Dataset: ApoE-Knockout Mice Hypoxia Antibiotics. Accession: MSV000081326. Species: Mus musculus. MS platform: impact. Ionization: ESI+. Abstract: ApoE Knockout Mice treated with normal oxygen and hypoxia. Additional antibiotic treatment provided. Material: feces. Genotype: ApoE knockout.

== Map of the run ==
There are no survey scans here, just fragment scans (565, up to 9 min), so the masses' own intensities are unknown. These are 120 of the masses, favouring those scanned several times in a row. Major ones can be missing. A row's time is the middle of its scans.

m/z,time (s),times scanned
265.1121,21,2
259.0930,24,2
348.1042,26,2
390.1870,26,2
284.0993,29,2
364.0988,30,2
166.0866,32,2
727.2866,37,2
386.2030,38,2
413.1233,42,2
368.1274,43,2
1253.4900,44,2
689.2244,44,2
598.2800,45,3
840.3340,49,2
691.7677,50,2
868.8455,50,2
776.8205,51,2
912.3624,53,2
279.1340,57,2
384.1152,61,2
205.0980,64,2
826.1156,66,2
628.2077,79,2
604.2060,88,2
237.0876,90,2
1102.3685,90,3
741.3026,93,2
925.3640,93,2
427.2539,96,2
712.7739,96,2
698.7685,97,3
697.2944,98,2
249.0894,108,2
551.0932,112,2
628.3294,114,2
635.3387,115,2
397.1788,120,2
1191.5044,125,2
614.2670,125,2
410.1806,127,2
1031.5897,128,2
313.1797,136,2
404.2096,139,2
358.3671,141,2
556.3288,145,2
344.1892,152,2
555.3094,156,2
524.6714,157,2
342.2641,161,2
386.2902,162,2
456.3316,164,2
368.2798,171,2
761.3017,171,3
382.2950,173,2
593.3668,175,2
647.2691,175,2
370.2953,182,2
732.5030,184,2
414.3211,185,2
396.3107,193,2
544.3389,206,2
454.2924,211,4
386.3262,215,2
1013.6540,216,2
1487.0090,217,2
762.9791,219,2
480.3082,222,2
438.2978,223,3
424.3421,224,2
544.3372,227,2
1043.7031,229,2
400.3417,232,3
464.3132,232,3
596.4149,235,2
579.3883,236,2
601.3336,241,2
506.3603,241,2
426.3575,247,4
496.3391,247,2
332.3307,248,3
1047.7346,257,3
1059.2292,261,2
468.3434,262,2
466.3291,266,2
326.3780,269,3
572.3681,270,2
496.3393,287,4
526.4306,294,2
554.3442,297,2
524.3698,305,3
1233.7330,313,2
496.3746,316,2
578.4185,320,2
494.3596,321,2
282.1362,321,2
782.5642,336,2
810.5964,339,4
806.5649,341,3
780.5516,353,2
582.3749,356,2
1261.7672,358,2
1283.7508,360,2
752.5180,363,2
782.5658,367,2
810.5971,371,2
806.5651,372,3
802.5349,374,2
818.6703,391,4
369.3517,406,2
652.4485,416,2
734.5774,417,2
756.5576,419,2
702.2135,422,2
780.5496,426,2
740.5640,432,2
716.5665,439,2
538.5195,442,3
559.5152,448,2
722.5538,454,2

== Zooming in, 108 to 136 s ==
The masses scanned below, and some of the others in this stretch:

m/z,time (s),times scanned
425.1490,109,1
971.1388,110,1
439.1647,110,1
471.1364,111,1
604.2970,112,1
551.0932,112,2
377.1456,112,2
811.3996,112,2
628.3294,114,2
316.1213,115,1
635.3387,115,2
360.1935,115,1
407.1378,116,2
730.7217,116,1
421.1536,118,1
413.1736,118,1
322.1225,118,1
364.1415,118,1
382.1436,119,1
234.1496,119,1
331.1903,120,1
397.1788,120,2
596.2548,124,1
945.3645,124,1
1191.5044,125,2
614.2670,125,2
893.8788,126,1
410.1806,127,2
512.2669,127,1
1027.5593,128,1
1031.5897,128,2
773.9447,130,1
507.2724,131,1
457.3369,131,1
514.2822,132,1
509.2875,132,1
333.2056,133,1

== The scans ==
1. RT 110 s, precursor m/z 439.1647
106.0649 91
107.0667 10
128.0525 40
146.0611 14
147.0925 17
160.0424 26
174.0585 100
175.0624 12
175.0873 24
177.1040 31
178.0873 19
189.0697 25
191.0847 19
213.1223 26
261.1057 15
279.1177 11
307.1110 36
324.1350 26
C19H27N4O6S+; most likely C19H26N4O6S as [M+H]+. No structure assigned. Likely class: Carboxylic acids and derivatives. A better scan would help confirm this.

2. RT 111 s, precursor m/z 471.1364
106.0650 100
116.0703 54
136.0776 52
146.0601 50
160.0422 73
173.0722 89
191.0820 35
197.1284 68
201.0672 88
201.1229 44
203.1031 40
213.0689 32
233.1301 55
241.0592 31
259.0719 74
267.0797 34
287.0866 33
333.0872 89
Fragments with one fitting formula: 116.0703 C5H10NO2+, 106.0650 C7H8N+.

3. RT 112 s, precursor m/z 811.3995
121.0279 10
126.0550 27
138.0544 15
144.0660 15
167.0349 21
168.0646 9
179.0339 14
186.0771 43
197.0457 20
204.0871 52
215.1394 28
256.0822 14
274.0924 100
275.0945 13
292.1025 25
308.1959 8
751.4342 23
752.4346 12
Fragments with one fitting formula: 144.0660 C6H10NO3+, 126.0550 C6H8NO2+.

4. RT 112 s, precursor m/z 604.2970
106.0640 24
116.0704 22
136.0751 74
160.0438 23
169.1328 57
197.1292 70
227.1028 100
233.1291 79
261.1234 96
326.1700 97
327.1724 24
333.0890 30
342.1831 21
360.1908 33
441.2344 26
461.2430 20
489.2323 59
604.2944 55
Assigned ions: 326.1700 C15H24N3O5+, 261.1234 C14H17N2O3+, 227.1028 C10H15N2O4+. Likely beta-casochemotide-1, CC(C)C(NC(=O)C1CCCN1C(=O)C(N)Cc1ccc(O)cc1)C(=O)NC(CCC(=O)O)C(=O)N1CCCC1C(=O)O or a close isomer (C29H41N5O9, [M+H]+). Likely class: Polypeptides.

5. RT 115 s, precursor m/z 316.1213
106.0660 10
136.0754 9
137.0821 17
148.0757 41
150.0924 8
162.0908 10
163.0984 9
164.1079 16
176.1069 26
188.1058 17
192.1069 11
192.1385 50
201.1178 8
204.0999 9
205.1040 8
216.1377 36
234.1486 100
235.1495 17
Fragments with one fitting formula: 136.0754 C8H10NO+. Tentative formulas, best first: C14H22NO5S+ 0.20.

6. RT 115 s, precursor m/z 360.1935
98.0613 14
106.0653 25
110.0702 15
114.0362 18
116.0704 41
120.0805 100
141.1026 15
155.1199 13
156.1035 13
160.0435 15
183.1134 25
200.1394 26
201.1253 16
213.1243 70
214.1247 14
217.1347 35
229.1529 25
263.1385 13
Best ion formula, uncertain: C19H26N3O4+. A better scan would help confirm this.
Structure candidates for C19H25N3O4 [M+H]+, most likely first: Phe-Pro-Pro, NC(Cc1ccccc1)C(=O)N1CCCC1C(=O)N1CCCC1C(=O)O 0.25; Pro-Phe-Pro, O=C(NC(Cc1ccccc1)C(=O)N1CCCC1C(=O)O)C1CCCN1 0.08; none of these 0.67

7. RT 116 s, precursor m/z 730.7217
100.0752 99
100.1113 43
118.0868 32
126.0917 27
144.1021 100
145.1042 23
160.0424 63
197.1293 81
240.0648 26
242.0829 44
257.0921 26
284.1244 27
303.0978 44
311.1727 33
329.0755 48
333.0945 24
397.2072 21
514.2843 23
Fragments with one fitting formula: 144.1021 C7H14NO2+, 126.0917 C7H12NO+, 118.0868 C5H12NO2+, 100.1113 C6H14N+.

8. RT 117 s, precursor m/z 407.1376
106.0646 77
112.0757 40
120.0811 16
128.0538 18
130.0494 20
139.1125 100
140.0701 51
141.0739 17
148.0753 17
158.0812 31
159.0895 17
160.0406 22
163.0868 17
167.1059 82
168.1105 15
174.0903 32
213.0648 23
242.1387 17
Fragment formulas: 167.1059 C10H15O2+, 140.0701 C7H10NO2+, 112.0757 C6H10NO+, 106.0646 C7H8N+. Best ion formula, uncertain: C18H23N4O5S+.

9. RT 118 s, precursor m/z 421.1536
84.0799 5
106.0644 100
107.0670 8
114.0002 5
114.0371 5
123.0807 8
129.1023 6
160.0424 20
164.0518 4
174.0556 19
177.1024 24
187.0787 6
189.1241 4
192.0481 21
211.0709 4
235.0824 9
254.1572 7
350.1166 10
Peaks explained: 192.0481 C10H10NOS+, 177.1024 C10H13N2O+, 160.0424 C6H10NO2S+, 106.0644 C7H8N+. Tentatively CC(N)C(=O)NC(C(=O)NC1C(=O)N2C1SC(C)(C)C2C(=O)O)c1ccccc1 or a related isomer (C19H24N4O5S, [M+H]+). Likely class: Peptidomimetics.

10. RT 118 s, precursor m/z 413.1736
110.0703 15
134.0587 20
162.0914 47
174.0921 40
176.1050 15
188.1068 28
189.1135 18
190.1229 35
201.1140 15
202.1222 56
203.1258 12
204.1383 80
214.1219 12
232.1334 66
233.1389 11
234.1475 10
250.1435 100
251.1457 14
Best ion formula, uncertain: C19H29N2O6S+. A better scan would help confirm this.

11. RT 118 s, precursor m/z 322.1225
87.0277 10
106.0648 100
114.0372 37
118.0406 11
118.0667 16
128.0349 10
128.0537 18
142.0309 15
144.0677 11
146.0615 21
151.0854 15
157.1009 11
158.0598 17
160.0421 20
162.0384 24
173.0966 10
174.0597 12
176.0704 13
C15H20N3O3S+; most likely C15H19N3O3S as [M+H]+. No structure assigned. A better scan would help confirm this.

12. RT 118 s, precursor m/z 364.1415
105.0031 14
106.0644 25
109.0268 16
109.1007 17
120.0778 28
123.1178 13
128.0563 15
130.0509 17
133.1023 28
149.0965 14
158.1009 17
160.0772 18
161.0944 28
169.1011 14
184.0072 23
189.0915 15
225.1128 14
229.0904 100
C15H26NO7S+; most likely C15H25NO7S as [M+H]+. No structure assigned. A better scan would help confirm this.
Structure candidates for C15H25NO7S [M+H]+, most likely first: NC(CSC(CC(=O)CCCCCCCC(=O)O)C(=O)O)C(=O)O (in silico) 0.10; NC(CSC(CC(=O)O)C(=O)CCCCCCCC(=O)O)C(=O)O (in silico) 0.03; none of these 0.87

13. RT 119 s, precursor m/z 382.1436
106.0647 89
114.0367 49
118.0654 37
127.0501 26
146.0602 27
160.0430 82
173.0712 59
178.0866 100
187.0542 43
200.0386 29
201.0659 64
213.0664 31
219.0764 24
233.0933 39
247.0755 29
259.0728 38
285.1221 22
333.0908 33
C17H24N3O5S+; most likely C17H23N3O5S as [M+H]+. No structure assigned. A better scan would help confirm this.

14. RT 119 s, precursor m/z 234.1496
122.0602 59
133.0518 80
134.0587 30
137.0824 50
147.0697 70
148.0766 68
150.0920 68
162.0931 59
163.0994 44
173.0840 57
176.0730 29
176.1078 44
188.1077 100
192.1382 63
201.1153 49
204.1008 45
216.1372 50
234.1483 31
Precursor loses C2H2O to 192.1382, C2H6O to 188.1077. Fragment formulas: 192.1382 C12H18NO+, 150.0920 C9H12NO+, 122.0602 C7H8NO+. Ion formula C14H20NO2+; adduct and structure open.

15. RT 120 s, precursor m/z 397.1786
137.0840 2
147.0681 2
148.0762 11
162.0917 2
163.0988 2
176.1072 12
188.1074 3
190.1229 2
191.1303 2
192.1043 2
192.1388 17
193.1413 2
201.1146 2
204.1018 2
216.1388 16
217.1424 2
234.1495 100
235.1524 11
Peaks explained: 234.1495 C14H20NO2+, 216.1388 C14H18NO+, 192.1388 C12H18NO+. Best ion formula, uncertain: C19H29N2O5S+.

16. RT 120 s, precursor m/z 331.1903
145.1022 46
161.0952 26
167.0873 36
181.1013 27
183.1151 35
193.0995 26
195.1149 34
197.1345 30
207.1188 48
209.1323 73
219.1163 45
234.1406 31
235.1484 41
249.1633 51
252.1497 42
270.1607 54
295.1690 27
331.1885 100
Precursor loses 2 H2O to 295.1690. Tentative formulas, best first: C20H27O4+ 0.57. The first would be C20H26O4 as [M+H]+. Assuming C20H27O4+: fragments: 249.1633 C19H21+, 235.1484 C18H19+, 219.1163 C17H15+, 209.1323 C16H17+.

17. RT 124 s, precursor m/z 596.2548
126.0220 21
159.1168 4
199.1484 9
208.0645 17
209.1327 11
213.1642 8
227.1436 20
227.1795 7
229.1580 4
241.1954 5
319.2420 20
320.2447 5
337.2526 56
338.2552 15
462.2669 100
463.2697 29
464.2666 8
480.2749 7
Peaks explained: 462.2669 C22H40NO9+, 337.2526 C24H33O+, 319.2420 C24H31+, 126.0220 C2H8NO3S+. Tentatively 3-Sulfocholyltaurine, CC(CCC(=O)NCCS(=O)(=O)O)C1CCC2C3C(O)CC4CC(OS(=O)(=O)O)CCC4(C)C3CC(O)C12C or a related isomer (C26H45NO10S2, [M+H]+). Likely class: Steroids and steroid derivatives.
Structure candidates for C26H45NO10S2 [M+H]+, most likely first: 3-Sulfocholyltaurine, CC(CCC(=O)NCCS(=O)(=O)O)C1CCC2C3C(O)CC4CC(OS(=O)(=O)O)CCC4(C)C3CC(O)C12C 0.40; CC(CCC(=O)NCCS(=O)(=O)O)C1CCC2C3C(OS(=O)(=O)O)CC4CC(O)CCC4(C)C3CC(O)C12C 0.13; CC(CCC(=O)NCCS(=O)(=O)O)C1CCC2C3C(OS(=O)(=O)O)C(O)C4CC(O)CCC4(C)C3CCC12C 0.06; none of these 0.41

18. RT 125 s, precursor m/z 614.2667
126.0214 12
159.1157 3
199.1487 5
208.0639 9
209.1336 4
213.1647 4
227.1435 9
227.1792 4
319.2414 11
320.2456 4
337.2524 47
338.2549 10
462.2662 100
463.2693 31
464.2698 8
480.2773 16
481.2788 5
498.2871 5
Best ion formula, uncertain: C26H48NO11S2+. This ion alone may not settle the call.

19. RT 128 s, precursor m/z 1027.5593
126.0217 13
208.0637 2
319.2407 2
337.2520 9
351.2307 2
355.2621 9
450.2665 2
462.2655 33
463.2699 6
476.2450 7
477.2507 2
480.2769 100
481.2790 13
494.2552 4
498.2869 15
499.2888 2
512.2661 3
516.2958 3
Best ion formula, uncertain: C52H87N2O14S2+. Likely class: Steroids and steroid derivatives.

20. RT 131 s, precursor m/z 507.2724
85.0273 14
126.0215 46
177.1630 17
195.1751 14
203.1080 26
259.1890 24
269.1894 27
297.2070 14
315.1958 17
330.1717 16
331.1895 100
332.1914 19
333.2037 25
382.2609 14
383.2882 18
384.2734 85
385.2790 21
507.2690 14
C23H43N2O8S+; most likely C23H42N2O8S as [M+H]+. No structure assigned. A better scan would help confirm this.

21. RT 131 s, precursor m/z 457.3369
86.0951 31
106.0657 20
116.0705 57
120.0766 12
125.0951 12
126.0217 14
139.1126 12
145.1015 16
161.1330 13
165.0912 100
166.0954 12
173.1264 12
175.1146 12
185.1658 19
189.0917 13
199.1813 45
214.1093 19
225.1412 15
Best ion formula, uncertain: C23H45N4O5+. A better scan would help confirm this.

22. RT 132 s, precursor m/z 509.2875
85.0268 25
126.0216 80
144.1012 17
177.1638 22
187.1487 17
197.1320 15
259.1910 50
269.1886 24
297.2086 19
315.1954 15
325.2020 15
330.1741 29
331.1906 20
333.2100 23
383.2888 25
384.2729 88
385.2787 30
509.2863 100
Peaks explained: 384.2729 C21H38NO5+, 330.1741 C16H28NO4S+, 259.1910 C14H27O4+, 126.0216 C2H8NO3S+. C23H45N2O8S+; most likely C23H44N2O8S as [M+H]+. No structure assigned.
Structure candidates for C23H44N2O8S [M+H]+, most likely first: C[N+](C)(C)CC(CC(=O)[O-])OC(=O)CCCCCCCCCCCCC(=O)NCCS(=O)(=O)O (in silico) 0.22; none of these 0.78

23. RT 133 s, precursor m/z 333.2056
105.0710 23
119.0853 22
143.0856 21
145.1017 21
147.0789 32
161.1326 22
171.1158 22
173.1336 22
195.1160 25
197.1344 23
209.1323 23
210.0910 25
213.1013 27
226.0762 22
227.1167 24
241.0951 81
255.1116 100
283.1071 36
Ion formula C20H29O4+; adduct and structure open. A better scan would help confirm this. Much of the strong signal is not assigned to this ion.

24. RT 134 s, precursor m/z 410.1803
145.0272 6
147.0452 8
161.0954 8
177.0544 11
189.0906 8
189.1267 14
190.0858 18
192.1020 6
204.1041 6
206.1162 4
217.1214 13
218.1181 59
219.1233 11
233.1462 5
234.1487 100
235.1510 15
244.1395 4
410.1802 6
Precursor loses C6H8O6 to 234.1487. Best ion formula, uncertain: C20H28NO8+. A better scan would help confirm this.

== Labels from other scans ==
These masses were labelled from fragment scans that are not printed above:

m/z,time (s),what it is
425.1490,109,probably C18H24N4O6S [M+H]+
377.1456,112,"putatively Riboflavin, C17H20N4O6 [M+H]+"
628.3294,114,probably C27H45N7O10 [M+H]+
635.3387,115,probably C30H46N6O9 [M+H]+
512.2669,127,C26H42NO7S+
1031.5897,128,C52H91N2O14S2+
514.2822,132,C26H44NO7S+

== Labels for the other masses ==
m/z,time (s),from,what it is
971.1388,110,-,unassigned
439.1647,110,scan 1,probably C19H26N4O6S [M+H]+
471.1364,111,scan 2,unassigned
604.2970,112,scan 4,"likely beta-casochemotide-1 or an isomer, C29H41N5O9 [M+H]+"
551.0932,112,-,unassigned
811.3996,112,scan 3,unassigned
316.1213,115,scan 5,unassigned
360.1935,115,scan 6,tentatively C19H26N3O4+
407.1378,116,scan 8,tentatively C18H23N4O5S+
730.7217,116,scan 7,unassigned
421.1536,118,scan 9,"tentatively CC(N)C(=O)NC(C(=O)NC1C(=O)N2C1SC(C)(C)C2C(=O)O)c1ccccc1 or an isomer, C19H24N4O5S [M+H]+"
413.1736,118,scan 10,tentatively C19H29N2O6S+
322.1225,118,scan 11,probably C15H19N3O3S [M+H]+
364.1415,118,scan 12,probably C15H25NO7S [M+H]+
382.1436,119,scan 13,probably C17H23N3O5S [M+H]+
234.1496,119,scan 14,C14H20NO2+
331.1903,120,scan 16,unassigned
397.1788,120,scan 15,tentatively C19H29N2O5S+
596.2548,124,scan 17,"tentatively 3-Sulfocholyltaurine or an isomer, C26H45NO10S2 [M+H]+"
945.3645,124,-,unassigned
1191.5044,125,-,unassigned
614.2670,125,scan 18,tentatively C26H48NO11S2+
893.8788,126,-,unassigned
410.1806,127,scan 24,tentatively C20H28NO8+
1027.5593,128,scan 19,tentatively C52H87N2O14S2+
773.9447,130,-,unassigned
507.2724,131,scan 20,probably C23H42N2O8S [M+H]+
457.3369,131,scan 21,tentatively C23H45N4O5+
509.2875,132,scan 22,probably C23H44N2O8S [M+H]+
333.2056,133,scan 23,probably C20H29O4+ (the spectrum may be mixed)